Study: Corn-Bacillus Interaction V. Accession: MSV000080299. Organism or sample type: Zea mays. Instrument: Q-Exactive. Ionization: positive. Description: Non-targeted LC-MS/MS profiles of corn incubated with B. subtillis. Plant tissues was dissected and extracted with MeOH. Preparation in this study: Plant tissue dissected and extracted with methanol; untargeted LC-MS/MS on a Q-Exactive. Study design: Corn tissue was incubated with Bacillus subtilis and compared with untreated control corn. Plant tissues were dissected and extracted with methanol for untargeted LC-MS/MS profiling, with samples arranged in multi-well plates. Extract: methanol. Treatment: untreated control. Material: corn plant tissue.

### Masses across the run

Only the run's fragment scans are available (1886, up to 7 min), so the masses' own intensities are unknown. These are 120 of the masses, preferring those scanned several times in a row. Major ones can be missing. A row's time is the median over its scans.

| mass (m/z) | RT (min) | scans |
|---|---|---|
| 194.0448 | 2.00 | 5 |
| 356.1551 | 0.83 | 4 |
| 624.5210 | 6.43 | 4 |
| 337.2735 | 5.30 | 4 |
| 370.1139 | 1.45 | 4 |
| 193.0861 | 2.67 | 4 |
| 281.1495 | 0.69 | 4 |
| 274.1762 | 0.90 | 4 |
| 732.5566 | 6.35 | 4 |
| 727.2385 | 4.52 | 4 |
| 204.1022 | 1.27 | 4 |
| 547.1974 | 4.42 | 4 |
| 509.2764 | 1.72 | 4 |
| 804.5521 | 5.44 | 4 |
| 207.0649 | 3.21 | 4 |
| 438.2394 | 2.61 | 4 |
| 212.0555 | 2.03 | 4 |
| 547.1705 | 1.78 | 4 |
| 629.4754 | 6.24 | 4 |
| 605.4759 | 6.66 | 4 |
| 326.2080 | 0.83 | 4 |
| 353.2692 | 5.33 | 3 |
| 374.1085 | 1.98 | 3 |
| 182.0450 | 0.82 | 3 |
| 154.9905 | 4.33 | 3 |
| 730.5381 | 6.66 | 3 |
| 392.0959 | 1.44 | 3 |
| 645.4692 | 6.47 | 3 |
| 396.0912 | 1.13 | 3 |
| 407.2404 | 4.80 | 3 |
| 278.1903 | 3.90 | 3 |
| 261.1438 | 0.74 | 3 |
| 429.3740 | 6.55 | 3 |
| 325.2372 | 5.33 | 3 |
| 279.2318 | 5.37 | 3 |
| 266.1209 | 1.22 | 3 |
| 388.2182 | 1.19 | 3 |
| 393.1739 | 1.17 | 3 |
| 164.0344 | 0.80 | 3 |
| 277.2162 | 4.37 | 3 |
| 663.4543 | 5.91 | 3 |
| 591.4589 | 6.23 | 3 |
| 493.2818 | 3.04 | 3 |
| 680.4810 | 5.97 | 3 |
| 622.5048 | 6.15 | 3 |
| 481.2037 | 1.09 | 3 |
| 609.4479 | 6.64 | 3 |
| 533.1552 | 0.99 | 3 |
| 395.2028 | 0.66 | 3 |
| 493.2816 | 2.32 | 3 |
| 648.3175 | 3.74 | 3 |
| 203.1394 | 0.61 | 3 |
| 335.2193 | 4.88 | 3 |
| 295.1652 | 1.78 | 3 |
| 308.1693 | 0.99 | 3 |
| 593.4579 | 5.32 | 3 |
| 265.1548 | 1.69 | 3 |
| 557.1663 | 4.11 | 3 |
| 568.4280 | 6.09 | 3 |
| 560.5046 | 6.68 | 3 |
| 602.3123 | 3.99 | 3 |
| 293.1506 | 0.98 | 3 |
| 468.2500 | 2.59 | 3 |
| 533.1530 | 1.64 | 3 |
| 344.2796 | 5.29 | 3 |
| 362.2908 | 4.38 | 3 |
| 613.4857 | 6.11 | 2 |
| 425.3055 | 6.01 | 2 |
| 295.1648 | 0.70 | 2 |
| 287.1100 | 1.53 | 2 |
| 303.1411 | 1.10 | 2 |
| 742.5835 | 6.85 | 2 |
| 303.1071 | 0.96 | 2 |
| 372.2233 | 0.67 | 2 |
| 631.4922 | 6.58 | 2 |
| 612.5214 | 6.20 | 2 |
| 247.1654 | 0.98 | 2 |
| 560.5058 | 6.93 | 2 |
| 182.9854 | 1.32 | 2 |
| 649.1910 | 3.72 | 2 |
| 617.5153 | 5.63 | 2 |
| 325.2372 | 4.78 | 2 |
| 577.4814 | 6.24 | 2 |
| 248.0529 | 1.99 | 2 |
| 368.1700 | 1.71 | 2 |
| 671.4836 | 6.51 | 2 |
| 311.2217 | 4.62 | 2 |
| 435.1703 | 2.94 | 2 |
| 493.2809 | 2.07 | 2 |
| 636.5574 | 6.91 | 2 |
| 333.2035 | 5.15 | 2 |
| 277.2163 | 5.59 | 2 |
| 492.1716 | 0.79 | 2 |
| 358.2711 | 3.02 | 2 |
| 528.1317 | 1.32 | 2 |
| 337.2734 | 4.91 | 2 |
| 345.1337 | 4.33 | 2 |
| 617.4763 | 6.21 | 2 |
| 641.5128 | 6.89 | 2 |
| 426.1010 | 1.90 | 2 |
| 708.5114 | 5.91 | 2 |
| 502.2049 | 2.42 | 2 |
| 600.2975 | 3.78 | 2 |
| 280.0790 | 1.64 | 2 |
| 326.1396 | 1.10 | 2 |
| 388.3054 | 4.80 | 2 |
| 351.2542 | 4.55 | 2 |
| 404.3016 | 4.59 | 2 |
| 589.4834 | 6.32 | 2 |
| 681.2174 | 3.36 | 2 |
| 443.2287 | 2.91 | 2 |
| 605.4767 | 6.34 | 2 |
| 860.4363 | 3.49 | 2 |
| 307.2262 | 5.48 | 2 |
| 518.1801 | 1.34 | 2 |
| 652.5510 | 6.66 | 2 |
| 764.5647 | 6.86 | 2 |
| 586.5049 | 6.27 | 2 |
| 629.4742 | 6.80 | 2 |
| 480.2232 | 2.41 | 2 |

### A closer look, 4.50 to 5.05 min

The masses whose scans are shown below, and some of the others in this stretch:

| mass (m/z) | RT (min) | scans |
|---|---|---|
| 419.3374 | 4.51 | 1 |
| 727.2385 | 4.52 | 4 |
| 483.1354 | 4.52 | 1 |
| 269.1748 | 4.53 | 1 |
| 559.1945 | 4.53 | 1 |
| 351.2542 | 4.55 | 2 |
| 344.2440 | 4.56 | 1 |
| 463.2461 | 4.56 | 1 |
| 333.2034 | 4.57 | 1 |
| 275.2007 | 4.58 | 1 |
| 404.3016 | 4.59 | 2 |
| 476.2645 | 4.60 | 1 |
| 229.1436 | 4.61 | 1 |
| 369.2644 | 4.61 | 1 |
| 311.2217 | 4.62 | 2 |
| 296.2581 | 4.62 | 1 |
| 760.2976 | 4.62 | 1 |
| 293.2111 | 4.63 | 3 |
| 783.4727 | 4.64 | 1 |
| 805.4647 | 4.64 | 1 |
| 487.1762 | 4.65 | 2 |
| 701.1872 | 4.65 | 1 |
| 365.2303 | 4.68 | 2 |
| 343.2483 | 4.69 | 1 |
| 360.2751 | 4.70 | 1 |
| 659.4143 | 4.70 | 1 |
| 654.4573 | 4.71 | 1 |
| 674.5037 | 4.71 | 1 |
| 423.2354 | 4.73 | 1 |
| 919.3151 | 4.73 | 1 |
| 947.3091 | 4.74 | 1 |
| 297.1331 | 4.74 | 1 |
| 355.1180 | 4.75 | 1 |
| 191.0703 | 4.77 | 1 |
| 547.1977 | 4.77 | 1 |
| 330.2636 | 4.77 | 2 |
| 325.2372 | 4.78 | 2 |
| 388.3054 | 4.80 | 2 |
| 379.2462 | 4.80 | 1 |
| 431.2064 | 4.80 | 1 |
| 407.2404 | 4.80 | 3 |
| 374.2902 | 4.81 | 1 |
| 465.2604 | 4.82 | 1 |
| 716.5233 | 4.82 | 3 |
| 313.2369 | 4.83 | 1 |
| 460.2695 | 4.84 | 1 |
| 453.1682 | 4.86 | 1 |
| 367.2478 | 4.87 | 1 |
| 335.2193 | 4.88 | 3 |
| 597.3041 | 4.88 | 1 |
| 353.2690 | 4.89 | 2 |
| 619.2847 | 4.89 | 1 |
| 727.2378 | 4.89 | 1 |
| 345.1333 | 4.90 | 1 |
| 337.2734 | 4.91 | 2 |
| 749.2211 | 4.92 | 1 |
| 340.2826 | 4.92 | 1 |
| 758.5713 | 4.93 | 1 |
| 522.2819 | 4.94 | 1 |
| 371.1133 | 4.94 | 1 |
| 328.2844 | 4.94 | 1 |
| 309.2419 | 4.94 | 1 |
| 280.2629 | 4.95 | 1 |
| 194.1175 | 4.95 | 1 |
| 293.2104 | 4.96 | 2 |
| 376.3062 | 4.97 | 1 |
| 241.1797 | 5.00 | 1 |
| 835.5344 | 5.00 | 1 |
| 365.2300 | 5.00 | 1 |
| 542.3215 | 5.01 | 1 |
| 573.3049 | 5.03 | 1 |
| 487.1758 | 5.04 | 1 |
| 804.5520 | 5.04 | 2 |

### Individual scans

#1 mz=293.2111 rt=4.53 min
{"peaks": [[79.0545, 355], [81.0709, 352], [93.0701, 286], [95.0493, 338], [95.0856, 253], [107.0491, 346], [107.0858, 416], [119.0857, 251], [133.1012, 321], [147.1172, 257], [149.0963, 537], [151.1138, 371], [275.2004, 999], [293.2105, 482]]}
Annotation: Ion formula C18H29O3+; adduct and structure open. Confidence 1.00.
Peak formulas, by exact mass:
  m/z 79.0545 C6H7+
  m/z 81.0709 C6H9+
  m/z 93.0701 C7H9+
  m/z 95.0493 C6H7O+
  m/z 95.0856 C7H11+
  m/z 107.0491 C7H7O+
  m/z 107.0858 C8H11+
  m/z 119.0857 C9H11+
  m/z 133.1012 C10H13+
  m/z 147.1172 C11H15+
  m/z 149.0963 C10H13O+
  m/z 275.2004 C18H27O2+ (H2O lost)
  m/z 293.2105 C18H29O3+ (precursor)

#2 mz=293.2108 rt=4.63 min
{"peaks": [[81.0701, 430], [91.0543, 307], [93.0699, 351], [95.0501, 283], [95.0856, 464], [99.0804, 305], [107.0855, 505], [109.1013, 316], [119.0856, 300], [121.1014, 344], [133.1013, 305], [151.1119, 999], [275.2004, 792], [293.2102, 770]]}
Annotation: Ion formula C18H29O3+; adduct and structure open. Confidence 0.99. Class: Fatty Acyls.
Peak formulas, by exact mass:
  m/z 81.0701 C6H9+
  m/z 91.0543 C7H7+
  m/z 93.0699 C7H9+
  m/z 95.0501 C6H7O+
  m/z 95.0856 C7H11+
  m/z 99.0804 C6H11O+
  m/z 107.0855 C8H11+
  m/z 109.1013 C8H13+
  m/z 119.0856 C9H11+
  m/z 121.1014 C9H13+
  m/z 133.1013 C10H13+
  m/z 151.1119 C10H15O+
  m/z 275.2004 C18H27O2+ (H2O lost)
  m/z 293.2102 C18H29O3+ (precursor)

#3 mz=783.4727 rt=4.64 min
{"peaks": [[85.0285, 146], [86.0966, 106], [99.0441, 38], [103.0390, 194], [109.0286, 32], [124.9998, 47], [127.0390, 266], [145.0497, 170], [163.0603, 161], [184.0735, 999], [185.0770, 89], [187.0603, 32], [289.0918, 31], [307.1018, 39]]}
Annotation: Low-mass fragments fit 103.0390 C4H7O3+, 86.0966 C5H12N+, 85.0285 C4H5O2+. Formula: undetermined. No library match.

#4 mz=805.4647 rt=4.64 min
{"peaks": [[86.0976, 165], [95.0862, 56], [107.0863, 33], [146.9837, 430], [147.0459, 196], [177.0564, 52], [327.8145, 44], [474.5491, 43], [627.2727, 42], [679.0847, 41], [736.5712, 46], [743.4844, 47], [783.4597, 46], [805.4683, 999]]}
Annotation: Low-mass fragments fit 107.0863 C8H11+, 95.0862 C7H11+. Formula: undetermined. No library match.

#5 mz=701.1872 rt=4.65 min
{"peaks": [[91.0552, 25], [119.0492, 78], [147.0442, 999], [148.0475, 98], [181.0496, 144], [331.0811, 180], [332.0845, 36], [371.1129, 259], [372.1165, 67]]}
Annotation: Candidate ion formulas, none certain: C29H37N2O16S+ 0.30. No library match.

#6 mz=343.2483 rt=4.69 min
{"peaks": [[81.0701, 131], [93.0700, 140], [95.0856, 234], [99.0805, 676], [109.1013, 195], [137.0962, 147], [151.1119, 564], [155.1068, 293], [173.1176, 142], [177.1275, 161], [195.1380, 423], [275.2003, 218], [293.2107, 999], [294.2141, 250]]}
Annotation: A weak lead: FA 18:2;O3 methyl ester, C19H34O5, [M+H]+. Confidence 0.51.
Peak formulas, by exact mass:
  m/z 81.0701 C6H9+
  m/z 93.0700 C7H9+
  m/z 95.0856 C7H11+
  m/z 99.0805 C6H11O+
  m/z 109.1013 C8H13+
  m/z 137.0962 C9H13O+
  m/z 151.1119 C10H15O+
  m/z 155.1068 C9H15O2+
  m/z 173.1176 C9H17O3+
  m/z 177.1275 C12H17O+
  m/z 195.1380 C12H19O2+
  m/z 275.2003 C18H27O2+
  m/z 293.2107 C18H29O3+

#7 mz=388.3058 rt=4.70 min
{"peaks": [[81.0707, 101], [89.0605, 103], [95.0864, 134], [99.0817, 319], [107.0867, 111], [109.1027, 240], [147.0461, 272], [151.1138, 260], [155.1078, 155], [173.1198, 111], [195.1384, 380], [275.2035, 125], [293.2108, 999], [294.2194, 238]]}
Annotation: Likely formula C21H38O5 ([M+NH4]+, ion C21H42NO5+). Confidence 0.76.
Peak formulas, by exact mass:
  m/z 81.0707 C6H9+
  m/z 95.0864 C7H11+
  m/z 173.1198 C12H15N+•
  m/z 195.1384 C12H19O2+
  m/z 293.2108 C18H29O3+
  m/z 294.2194 C18H30O3+•
Chance of each structure for C21H38O5 [M+NH4]+:
  9% CCC1OC(=O)C(C)C(O)C(C)CC(C)CC(C)C(=O)C(C)C(O)C1C
  4% CCC1CC(O)C(C)C(=O)C(C)CC(C)C(C)C(C)C(O)C(C)C(=O)O1
  3% CCCC1OC(=O)C(C)C(O)C(C)CC(C)CCC(=O)C(C)C(O)C1C
  84% other

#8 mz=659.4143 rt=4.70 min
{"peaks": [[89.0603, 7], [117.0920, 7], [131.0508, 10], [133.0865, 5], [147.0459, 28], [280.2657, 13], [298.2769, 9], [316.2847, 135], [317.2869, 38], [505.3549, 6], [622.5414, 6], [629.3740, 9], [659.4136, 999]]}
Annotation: Ion formula C36H60NaO9+; adduct and structure open. This ion alone may not settle the call.

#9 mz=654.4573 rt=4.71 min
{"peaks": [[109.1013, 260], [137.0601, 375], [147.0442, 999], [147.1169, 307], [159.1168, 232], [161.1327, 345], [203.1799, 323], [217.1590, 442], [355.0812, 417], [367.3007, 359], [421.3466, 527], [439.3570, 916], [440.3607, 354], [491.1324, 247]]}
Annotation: Likely formula C36H60O9 ([M+NH4]+, ion C36H64NO9+).

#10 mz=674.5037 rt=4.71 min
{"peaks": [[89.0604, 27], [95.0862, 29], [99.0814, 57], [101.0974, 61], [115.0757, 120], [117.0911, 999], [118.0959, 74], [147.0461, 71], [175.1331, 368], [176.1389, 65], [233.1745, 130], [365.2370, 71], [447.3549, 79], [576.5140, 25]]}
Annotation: Tentatively PPG (11), CC(O)COC(C)COC(C)COC(C)COC(C)COC(C)COC(C)COC(C)COC(C)COC(C)COC(C)CO (C33H68O12, [M+NH4]+). Confidence 0.69.
Peak formulas, by exact mass:
  m/z 99.0814 C6H11O+
  m/z 115.0757 C6H11O2+
  m/z 117.0911 C6H13O2+
  m/z 175.1331 C9H19O3+
  m/z 233.1745 C12H25O4+
Chance of each structure for C33H68O12 [M+NH4]+:
  69% PPG (11), CC(O)COC(C)COC(C)COC(C)COC(C)COC(C)COC(C)COC(C)COC(C)COC(C)COC(C)CO
  31% other

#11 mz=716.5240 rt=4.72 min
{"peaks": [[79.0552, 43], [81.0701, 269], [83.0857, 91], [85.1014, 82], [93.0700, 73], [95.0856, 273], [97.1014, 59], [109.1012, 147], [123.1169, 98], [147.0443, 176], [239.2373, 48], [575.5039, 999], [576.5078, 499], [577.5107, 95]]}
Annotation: Fragments are those of a phosphatidylethanolamine. Mass fits PE 34:2, C39H74NO8P, as [M+H]+.
Peak formulas, by exact mass:
  m/z 79.0552 C6H7+
  m/z 81.0701 C6H9+
  m/z 83.0857 C6H11+
  m/z 85.1014 C6H13+
  m/z 93.0700 C7H9+
  m/z 95.0856 C7H11+
  m/z 97.1014 C7H13+
  m/z 109.1012 C8H13+
  m/z 123.1169 C9H15+
  m/z 147.0443 C9H7O2+
  m/z 239.2373 C16H31O+
  m/z 575.5039 C37H67O4+

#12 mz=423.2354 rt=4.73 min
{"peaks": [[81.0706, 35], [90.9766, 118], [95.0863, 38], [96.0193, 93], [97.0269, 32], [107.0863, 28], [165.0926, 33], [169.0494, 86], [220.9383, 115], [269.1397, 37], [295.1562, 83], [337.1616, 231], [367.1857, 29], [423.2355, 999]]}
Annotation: Best ion formula, uncertain: C21H36NaO7+. Confidence 0.51.
Peak formulas, by exact mass:
  m/z 81.0706 C6H9+
  m/z 95.0863 C7H11+
  m/z 97.0269 C3H6NaO2+
  m/z 107.0863 C8H11+
  m/z 169.0494 C8H9O4+
  m/z 269.1397 C14H21O5+
  m/z 337.1616 C16H26NaO6+ (C5H10O lost)
  m/z 423.2355 C21H36NaO7+ (precursor)

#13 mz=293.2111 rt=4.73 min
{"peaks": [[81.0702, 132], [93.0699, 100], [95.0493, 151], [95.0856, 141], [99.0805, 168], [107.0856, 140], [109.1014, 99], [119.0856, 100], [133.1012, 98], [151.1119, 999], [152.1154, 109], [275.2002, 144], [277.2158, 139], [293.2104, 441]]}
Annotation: Ion formula C18H29O3+; adduct and structure open. Confidence 1.00.
Peak formulas, by exact mass:
  m/z 81.0702 C6H9+
  m/z 93.0699 C7H9+
  m/z 95.0493 C6H7O+
  m/z 95.0856 C7H11+
  m/z 99.0805 C6H11O+
  m/z 107.0856 C8H11+
  m/z 109.1014 C8H13+
  m/z 119.0856 C9H11+
  m/z 133.1012 C10H13+
  m/z 151.1119 C10H15O+
  m/z 275.2002 C18H27O2+ (H2O lost)
  m/z 293.2104 C18H29O3+ (precursor)

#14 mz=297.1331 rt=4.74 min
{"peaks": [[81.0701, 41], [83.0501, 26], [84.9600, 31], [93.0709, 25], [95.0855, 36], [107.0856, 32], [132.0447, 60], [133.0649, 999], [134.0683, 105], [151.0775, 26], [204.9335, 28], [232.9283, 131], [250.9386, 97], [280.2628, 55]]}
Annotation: Likely formula C15H20O6 ([M+H]+, ion C15H21O6+). Confidence 0.86.
Peak formulas, by exact mass:
  m/z 81.0701 C6H9+
  m/z 133.0649 C9H9O+

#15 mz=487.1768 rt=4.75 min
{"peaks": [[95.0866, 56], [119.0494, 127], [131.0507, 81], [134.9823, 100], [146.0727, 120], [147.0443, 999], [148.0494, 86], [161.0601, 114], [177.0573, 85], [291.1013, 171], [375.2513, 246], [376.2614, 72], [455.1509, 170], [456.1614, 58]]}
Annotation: Ion formula C29H27O7+; adduct and structure open. Confidence 0.94.
Peak formulas, by exact mass:
  m/z 119.0494 C8H7O+
  m/z 146.0727 C10H10O+•
  m/z 147.0443 C9H7O2+
  m/z 161.0601 C10H9O2+
  m/z 291.1013 C19H15O3+
  m/z 455.1509 C28H23O6+ (CH4O lost)

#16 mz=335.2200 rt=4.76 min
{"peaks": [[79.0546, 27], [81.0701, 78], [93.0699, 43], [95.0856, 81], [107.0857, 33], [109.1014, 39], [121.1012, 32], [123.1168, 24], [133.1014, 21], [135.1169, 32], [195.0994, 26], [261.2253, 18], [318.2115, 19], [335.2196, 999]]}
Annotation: Likely formula C18H32O4 ([M+Na]+, ion C18H32NaO4+). Confidence 0.91.
Peak formulas, by exact mass:
  m/z 79.0546 C6H7+
  m/z 81.0701 C6H9+
  m/z 93.0699 C7H9+
  m/z 95.0856 C7H11+
  m/z 107.0857 C8H11+
  m/z 109.1014 C8H13+
  m/z 121.1012 C9H13+
  m/z 123.1168 C9H15+
  m/z 133.1014 C10H13+
  m/z 135.1169 C10H15+
  m/z 195.0994 C9H16NaO3+
  m/z 335.2196 C18H32NaO4+ (precursor)

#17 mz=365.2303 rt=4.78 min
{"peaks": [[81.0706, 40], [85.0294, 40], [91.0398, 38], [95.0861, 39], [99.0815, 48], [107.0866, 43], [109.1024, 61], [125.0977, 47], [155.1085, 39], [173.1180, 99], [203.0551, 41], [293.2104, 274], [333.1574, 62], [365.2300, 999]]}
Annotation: Elutes with scan 6, and the two masses fit one molecule, C19H34O5, as [M+H]+ there and [M+Na]+ here. So this ion is probably C19H34NaO5+.
Peak formulas, by exact mass:
  m/z 81.0706 C6H9+
  m/z 85.0294 C4H5O2+
  m/z 91.0398 C3H7O3+
  m/z 95.0861 C7H11+
  m/z 107.0866 C8H11+
  m/z 173.1180 C9H17O3+
  m/z 365.2300 C19H34NaO5+ (precursor)

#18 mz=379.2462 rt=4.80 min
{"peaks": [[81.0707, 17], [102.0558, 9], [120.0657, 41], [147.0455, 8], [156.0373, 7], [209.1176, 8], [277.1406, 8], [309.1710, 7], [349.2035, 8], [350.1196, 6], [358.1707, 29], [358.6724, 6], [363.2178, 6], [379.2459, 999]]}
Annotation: Ion formula C20H36NaO5+; adduct and structure open. This ion alone may not settle the call.

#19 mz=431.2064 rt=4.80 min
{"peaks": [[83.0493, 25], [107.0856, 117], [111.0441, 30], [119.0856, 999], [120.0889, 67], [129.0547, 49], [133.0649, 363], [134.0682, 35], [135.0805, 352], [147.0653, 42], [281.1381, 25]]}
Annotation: Best ion formula, uncertain: C24H31O7+. Confidence 0.58.
Peak formulas, by exact mass:
  m/z 107.0856 C8H11+
  m/z 119.0856 C9H11+
  m/z 129.0547 C6H9O3+
  m/z 133.0649 C9H9O+
  m/z 135.0805 C9H11O+
  m/z 147.0653 C6H11O4+

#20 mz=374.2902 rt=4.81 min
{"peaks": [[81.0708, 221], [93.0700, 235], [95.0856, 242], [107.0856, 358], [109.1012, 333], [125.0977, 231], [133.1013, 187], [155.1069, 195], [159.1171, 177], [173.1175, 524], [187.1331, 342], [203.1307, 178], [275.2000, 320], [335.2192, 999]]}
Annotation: Likely formula C20H36O5 ([M+NH4]+, ion C20H40NO5+). Confidence 0.92.
Peak formulas, by exact mass:
  m/z 81.0708 C6H9+
  m/z 93.0700 C7H9+
  m/z 95.0856 C7H11+
  m/z 107.0856 C8H11+
  m/z 109.1012 C8H13+
  m/z 133.1013 C10H13+
  m/z 155.1069 C9H15O2+
  m/z 159.1171 C12H15+
  m/z 173.1175 C9H17O3+
  m/z 187.1331 C10H19O3+
  m/z 203.1307 C13H17NO+•
  m/z 275.2000 C18H27O2+

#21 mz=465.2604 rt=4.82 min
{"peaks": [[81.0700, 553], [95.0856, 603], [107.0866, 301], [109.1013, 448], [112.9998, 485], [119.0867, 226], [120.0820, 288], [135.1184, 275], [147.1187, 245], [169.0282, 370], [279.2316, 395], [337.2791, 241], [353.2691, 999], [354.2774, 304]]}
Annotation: Best ion formula, uncertain: C24H37N2O7+. This ion alone may not settle the call. Confidence 0.70.
Peak formulas, by exact mass:
  m/z 81.0700 C6H9+
  m/z 95.0856 C7H11+
  m/z 107.0866 C8H11+
  m/z 109.1013 C8H13+
  m/z 279.2316 C18H31O2+
  m/z 353.2691 C21H37O4+

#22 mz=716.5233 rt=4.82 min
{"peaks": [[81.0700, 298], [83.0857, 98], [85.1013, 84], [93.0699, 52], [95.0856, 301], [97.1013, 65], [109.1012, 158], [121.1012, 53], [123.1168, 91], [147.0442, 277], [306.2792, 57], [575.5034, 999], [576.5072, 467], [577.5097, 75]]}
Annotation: PE 34:2, C39H74NO8P, [M+H]+; phosphatidylethanolamine by its class-specific fragments.
Peak formulas, by exact mass:
  m/z 81.0700 C6H9+
  m/z 83.0857 C6H11+
  m/z 85.1013 C6H13+
  m/z 93.0699 C7H9+
  m/z 95.0856 C7H11+
  m/z 97.1013 C7H13+
  m/z 109.1012 C8H13+
  m/z 121.1012 C9H13+
  m/z 123.1168 C9H15+
  m/z 147.0442 C9H7O2+
  m/z 306.2792 C20H36NO+
  m/z 575.5034 C37H67O4+

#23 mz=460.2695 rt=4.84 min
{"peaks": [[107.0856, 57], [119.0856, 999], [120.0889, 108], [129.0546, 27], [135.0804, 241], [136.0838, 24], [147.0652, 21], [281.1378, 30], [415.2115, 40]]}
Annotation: Likely formula C26H34O6 ([M+NH4]+, ion C26H38NO6+). A better scan would help confirm this. Confidence 0.74.
Peak formulas, by exact mass:
  m/z 107.0856 C8H11+
  m/z 119.0856 C9H11+
  m/z 135.0804 C9H11O+
  m/z 415.2115 C24H31O6+ (C2H7N lost)

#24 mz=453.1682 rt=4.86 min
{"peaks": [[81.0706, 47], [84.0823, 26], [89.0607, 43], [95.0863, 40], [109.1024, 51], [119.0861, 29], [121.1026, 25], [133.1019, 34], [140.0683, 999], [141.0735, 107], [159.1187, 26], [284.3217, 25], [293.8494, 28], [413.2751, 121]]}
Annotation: Best ion formula, uncertain: C24H30KO6+. A better scan would help confirm this.

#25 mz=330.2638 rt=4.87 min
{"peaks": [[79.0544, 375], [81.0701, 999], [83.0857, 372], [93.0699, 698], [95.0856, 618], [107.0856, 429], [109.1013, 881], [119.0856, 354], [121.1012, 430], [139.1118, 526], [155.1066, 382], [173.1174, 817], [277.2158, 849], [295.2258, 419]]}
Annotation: Likely formula C18H32O4 ([M+NH4]+, ion C18H36NO4+). Confidence 0.96.
Peak formulas, by exact mass:
  m/z 79.0544 C6H7+
  m/z 81.0701 C6H9+
  m/z 83.0857 C6H11+
  m/z 93.0699 C7H9+
  m/z 95.0856 C7H11+
  m/z 107.0856 C8H11+
  m/z 109.1013 C8H13+
  m/z 119.0856 C9H11+
  m/z 121.1012 C9H13+
  m/z 139.1118 C9H15O+
  m/z 155.1066 C9H15O2+
  m/z 173.1174 C9H17O3+
  m/z 277.2158 C18H29O2+ (2 H2O + NH3 lost)
  m/z 295.2258 C18H31O3+ (H2O + NH3 lost)

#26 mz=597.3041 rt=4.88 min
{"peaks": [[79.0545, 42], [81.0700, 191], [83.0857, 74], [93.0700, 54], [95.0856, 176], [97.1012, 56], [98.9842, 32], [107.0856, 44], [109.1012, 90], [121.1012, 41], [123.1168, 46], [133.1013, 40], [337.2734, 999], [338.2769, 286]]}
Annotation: A weak lead: LPI 18:2, C27H49O12P, [M+H]+. Confidence 0.65.
Peak formulas, by exact mass:
  m/z 79.0545 C6H7+
  m/z 81.0700 C6H9+
  m/z 83.0857 C6H11+
  m/z 93.0700 C7H9+
  m/z 95.0856 C7H11+
  m/z 97.1012 C7H13+
  m/z 107.0856 C8H11+
  m/z 109.1012 C8H13+
  m/z 121.1012 C9H13+
  m/z 123.1168 C9H15+
  m/z 133.1013 C10H13+
  m/z 337.2734 C21H37O3+

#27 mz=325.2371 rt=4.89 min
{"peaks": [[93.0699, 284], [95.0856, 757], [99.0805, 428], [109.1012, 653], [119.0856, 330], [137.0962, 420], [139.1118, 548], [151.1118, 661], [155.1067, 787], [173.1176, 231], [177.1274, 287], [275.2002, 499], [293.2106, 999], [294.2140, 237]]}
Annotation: Appears at about the same time as scan 6, and together they fit one molecule, C19H34O5, as [M+H]+ there and [M+H-H2O]+ here. From this scan alone: A weak lead: FA 18:3;O2 methyl ester, C19H32O4, [M+H]+. Confidence 0.51.
Peak formulas, by exact mass:
  m/z 93.0699 C7H9+
  m/z 95.0856 C7H11+
  m/z 99.0805 C6H11O+
  m/z 109.1012 C8H13+
  m/z 119.0856 C9H11+
  m/z 137.0962 C9H13O+
  m/z 139.1118 C9H15O+
  m/z 151.1118 C10H15O+
  m/z 155.1067 C9H15O2+
  m/z 173.1176 C9H17O3+
  m/z 177.1274 C12H17O+
  m/z 275.2002 C18H27O2+
  m/z 293.2106 C18H29O3+ (CH4O lost)

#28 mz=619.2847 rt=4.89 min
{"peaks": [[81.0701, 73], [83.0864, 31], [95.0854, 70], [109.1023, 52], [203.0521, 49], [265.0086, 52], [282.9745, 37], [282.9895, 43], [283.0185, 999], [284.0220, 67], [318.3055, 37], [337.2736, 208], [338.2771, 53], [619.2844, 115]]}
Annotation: Appears at about the same time as scan 26, and the two masses fit one molecule, C27H49O12P, as [M+H]+ there and [M+Na]+ here. Lipid LPI 18:2 (C27H49O12P, [M+Na]+); chains and positions are not fixed. Confidence 0.92.
Peak formulas, by exact mass:
  m/z 81.0701 C6H9+
  m/z 95.0854 C7H11+
  m/z 203.0521 C6H12NaO6+
  m/z 265.0086 C6H11NaO8P+
  m/z 283.0185 C6H13NaO9P+
  m/z 619.2844 C27H49NaO12P+ (precursor)

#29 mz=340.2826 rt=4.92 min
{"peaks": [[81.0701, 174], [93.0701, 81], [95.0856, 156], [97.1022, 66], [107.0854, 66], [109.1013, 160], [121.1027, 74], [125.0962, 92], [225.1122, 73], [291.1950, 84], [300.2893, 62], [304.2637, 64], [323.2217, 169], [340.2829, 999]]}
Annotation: Low-mass fragments fit 109.1013 C8H13+, 107.0854 C8H11+, 97.1022 C7H13+, 95.0856 C7H11+, 93.0701 C7H9+, 81.0701 C6H9+. Formula: undetermined. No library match.

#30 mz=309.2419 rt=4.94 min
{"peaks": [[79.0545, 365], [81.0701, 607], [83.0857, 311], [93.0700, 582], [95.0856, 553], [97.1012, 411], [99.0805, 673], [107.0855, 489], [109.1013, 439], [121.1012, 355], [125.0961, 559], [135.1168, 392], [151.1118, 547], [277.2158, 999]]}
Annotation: Ion formula C19H33O3+; adduct and structure open. Confidence 1.00. Class: Fatty Acyls.
Peak formulas, by exact mass:
  m/z 79.0545 C6H7+
  m/z 81.0701 C6H9+
  m/z 83.0857 C6H11+
  m/z 93.0700 C7H9+
  m/z 95.0856 C7H11+
  m/z 97.1012 C7H13+
  m/z 99.0805 C6H11O+
  m/z 107.0855 C8H11+
  m/z 109.1013 C8H13+
  m/z 121.1012 C9H13+
  m/z 125.0961 C8H13O+
  m/z 135.1168 C10H15+
  m/z 151.1118 C10H15O+
  m/z 277.2158 C18H29O2+ (CH4O lost)

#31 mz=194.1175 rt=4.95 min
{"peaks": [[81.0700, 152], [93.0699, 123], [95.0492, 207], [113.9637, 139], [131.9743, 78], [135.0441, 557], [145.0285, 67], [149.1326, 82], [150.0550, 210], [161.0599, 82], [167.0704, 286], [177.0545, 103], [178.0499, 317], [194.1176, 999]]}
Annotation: Ion formula C11H16NO2+; adduct and structure open. Confidence 0.97.
Peak formulas, by exact mass:
  m/z 81.0700 C6H9+
  m/z 93.0699 C7H9+
  m/z 95.0492 C6H7O+ (C5H9NO lost)
  m/z 135.0441 C8H7O2+ (C3H9N lost)
  m/z 150.0550 C8H8NO2+ (C3H8 lost)
  m/z 194.1176 C11H16NO2+ (precursor)

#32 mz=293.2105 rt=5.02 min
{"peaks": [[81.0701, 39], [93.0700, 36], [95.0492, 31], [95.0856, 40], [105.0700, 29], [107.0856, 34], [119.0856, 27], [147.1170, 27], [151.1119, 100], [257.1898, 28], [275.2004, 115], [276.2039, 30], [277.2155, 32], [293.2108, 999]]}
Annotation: Ion formula C18H29O3+; adduct and structure open. Confidence 0.99.
Peak formulas, by exact mass:
  m/z 81.0701 C6H9+
  m/z 93.0700 C7H9+
  m/z 95.0492 C6H7O+
  m/z 95.0856 C7H11+
  m/z 105.0700 C8H9+
  m/z 107.0856 C8H11+
  m/z 119.0856 C9H11+
  m/z 147.1170 C11H15+
  m/z 151.1119 C10H15O+
  m/z 257.1898 C18H25O+ (2 H2O lost)
  m/z 275.2004 C18H27O2+ (H2O lost)
  m/z 293.2108 C18H29O3+ (precursor)

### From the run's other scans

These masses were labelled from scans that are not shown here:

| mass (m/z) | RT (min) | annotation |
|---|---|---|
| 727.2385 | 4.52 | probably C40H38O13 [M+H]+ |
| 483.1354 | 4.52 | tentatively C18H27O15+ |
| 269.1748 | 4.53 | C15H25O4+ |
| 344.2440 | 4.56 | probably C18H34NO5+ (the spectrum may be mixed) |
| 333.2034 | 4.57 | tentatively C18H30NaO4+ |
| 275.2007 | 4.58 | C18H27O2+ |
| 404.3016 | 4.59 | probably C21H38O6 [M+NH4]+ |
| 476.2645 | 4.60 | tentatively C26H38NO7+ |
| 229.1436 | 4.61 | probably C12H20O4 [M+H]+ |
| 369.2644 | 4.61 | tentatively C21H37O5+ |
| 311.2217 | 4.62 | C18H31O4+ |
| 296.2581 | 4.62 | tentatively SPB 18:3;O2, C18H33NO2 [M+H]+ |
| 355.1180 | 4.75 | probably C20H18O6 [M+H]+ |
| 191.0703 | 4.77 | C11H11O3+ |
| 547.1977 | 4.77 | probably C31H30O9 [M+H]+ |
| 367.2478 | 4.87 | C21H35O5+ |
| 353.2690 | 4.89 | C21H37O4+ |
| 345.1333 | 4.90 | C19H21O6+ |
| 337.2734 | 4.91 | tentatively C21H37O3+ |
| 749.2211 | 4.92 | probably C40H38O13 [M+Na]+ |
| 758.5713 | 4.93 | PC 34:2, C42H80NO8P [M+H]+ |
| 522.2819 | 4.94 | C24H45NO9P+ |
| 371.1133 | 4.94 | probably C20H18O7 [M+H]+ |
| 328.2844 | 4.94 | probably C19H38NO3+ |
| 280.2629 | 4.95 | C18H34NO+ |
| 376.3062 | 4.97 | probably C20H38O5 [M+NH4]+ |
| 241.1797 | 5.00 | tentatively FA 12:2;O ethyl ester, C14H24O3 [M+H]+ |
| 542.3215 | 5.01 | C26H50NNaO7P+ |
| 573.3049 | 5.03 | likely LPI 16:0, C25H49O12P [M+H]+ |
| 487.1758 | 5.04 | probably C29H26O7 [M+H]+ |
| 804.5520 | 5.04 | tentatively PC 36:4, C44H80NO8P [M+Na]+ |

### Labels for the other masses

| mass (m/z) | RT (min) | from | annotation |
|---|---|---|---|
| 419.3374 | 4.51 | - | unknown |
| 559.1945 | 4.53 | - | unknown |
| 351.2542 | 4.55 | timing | probably [M+H-2H2O]+ of the molecule that gives 404.3016 (C21H38O6) |
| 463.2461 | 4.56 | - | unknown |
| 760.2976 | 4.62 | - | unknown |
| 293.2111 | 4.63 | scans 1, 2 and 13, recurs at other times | C18H29O3+ (perhaps background, or a peak's tail) |
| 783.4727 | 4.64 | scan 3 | unknown |
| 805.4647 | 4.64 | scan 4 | unknown |
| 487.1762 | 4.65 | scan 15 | C29H27O7+ |
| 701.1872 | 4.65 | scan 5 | unknown |
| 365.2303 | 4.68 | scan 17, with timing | probably [M+Na]+ of the molecule that gives 343.2483 (tentatively FA 18:2;O3 methyl ester) |
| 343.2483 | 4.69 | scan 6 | tentatively FA 18:2;O3 methyl ester, C19H34O5 [M+H]+ |
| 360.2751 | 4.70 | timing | probably [M+NH4]+ of the molecule that gives 343.2483 (tentatively FA 18:2;O3 methyl ester) |
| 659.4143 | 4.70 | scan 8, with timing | probably [M+Na]+ of the molecule that gives 654.4573 (C36H60O9) |
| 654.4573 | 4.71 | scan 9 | probably C36H60O9 [M+NH4]+ |
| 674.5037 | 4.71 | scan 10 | tentatively PPG (11), C33H68O12 [M+NH4]+, usually a lab contaminant |
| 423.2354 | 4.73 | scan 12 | tentatively C21H36NaO7+ |
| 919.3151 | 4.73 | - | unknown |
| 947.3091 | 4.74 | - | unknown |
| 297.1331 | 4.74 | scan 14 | probably C15H20O6 [M+H]+ |
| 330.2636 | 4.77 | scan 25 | probably C18H32O4 [M+NH4]+ |
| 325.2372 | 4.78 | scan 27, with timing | tentatively FA 18:3;O2 methyl ester, C19H32O4 [M+H]+, though it may just be [M+H-H2O]+ of the molecule that gives 343.2483 (tentatively FA 18:2;O3 methyl ester) |
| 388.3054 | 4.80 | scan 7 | probably C21H38O5 [M+NH4]+ |
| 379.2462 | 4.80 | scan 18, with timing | probably [M+Na]+ of the molecule that gives 374.2902 (C20H36O5) |
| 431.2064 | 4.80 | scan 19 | tentatively C24H31O7+ |
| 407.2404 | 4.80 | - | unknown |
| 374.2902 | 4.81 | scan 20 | probably C20H36O5 [M+NH4]+ |
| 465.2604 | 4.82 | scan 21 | tentatively C24H37N2O7+ |
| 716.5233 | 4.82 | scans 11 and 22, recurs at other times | PE 34:2, C39H74NO8P [M+H]+ (perhaps background, or a peak's tail) |
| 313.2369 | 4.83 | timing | probably [M+H]+ of the molecule that gives 330.2636 (C18H32O4) |
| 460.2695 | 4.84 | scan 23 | probably C26H34O6 [M+NH4]+ |
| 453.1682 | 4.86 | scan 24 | tentatively C24H30KO6+ |
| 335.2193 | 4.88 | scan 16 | probably C18H32O4 [M+Na]+ |
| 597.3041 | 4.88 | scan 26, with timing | probably [M+H]+ of the molecule that gives 619.2847 (LPI 18:2) |
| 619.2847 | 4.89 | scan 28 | LPI 18:2, C27H49O12P [M+Na]+ |
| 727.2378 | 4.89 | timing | probably [M+H]+ of the molecule that gives 749.2211 (C40H38O13) |
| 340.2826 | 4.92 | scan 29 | unknown |
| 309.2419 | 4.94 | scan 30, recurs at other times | C19H33O3+ (perhaps background, or a peak's tail) |
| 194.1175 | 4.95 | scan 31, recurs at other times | C11H16NO2+ (perhaps background, or a peak's tail) |
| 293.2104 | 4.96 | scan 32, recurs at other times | C18H29O3+ (perhaps background, or a peak's tail) |
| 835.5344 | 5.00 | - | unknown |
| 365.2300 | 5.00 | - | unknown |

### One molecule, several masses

- At 4.59 min, 2 masses probably come from one molecule, C21H38O6: 404.3016 [M+NH4]+ and 351.2542 [M+H-2H2O]+.
- At 4.69 min, 3 masses probably come from one molecule, tentatively FA 18:2;O3 methyl ester (C19H34O5): 343.2483 [M+H]+, 365.2303 [M+Na]+ and 360.2751 [M+NH4]+.
- At 4.71 min, 2 masses probably come from one molecule, C36H60O9: 654.4573 [M+NH4]+ and 659.4143 [M+Na]+.
- At 4.77 min, 2 masses probably come from one molecule, C18H32O4: 330.2636 [M+NH4]+ and 313.2369 [M+H]+.
- At 4.81 min, 2 masses probably come from one molecule, C20H36O5: 374.2902 [M+NH4]+ and 379.2462 [M+Na]+.
- At 4.89 min, 2 masses probably come from one molecule, LPI 18:2 (C27H49O12P): 619.2847 [M+Na]+ and 597.3041 [M+H]+.
- At 4.92 min, 2 masses probably come from one molecule, C40H38O13: 749.2211 [M+Na]+ and 727.2378 [M+H]+.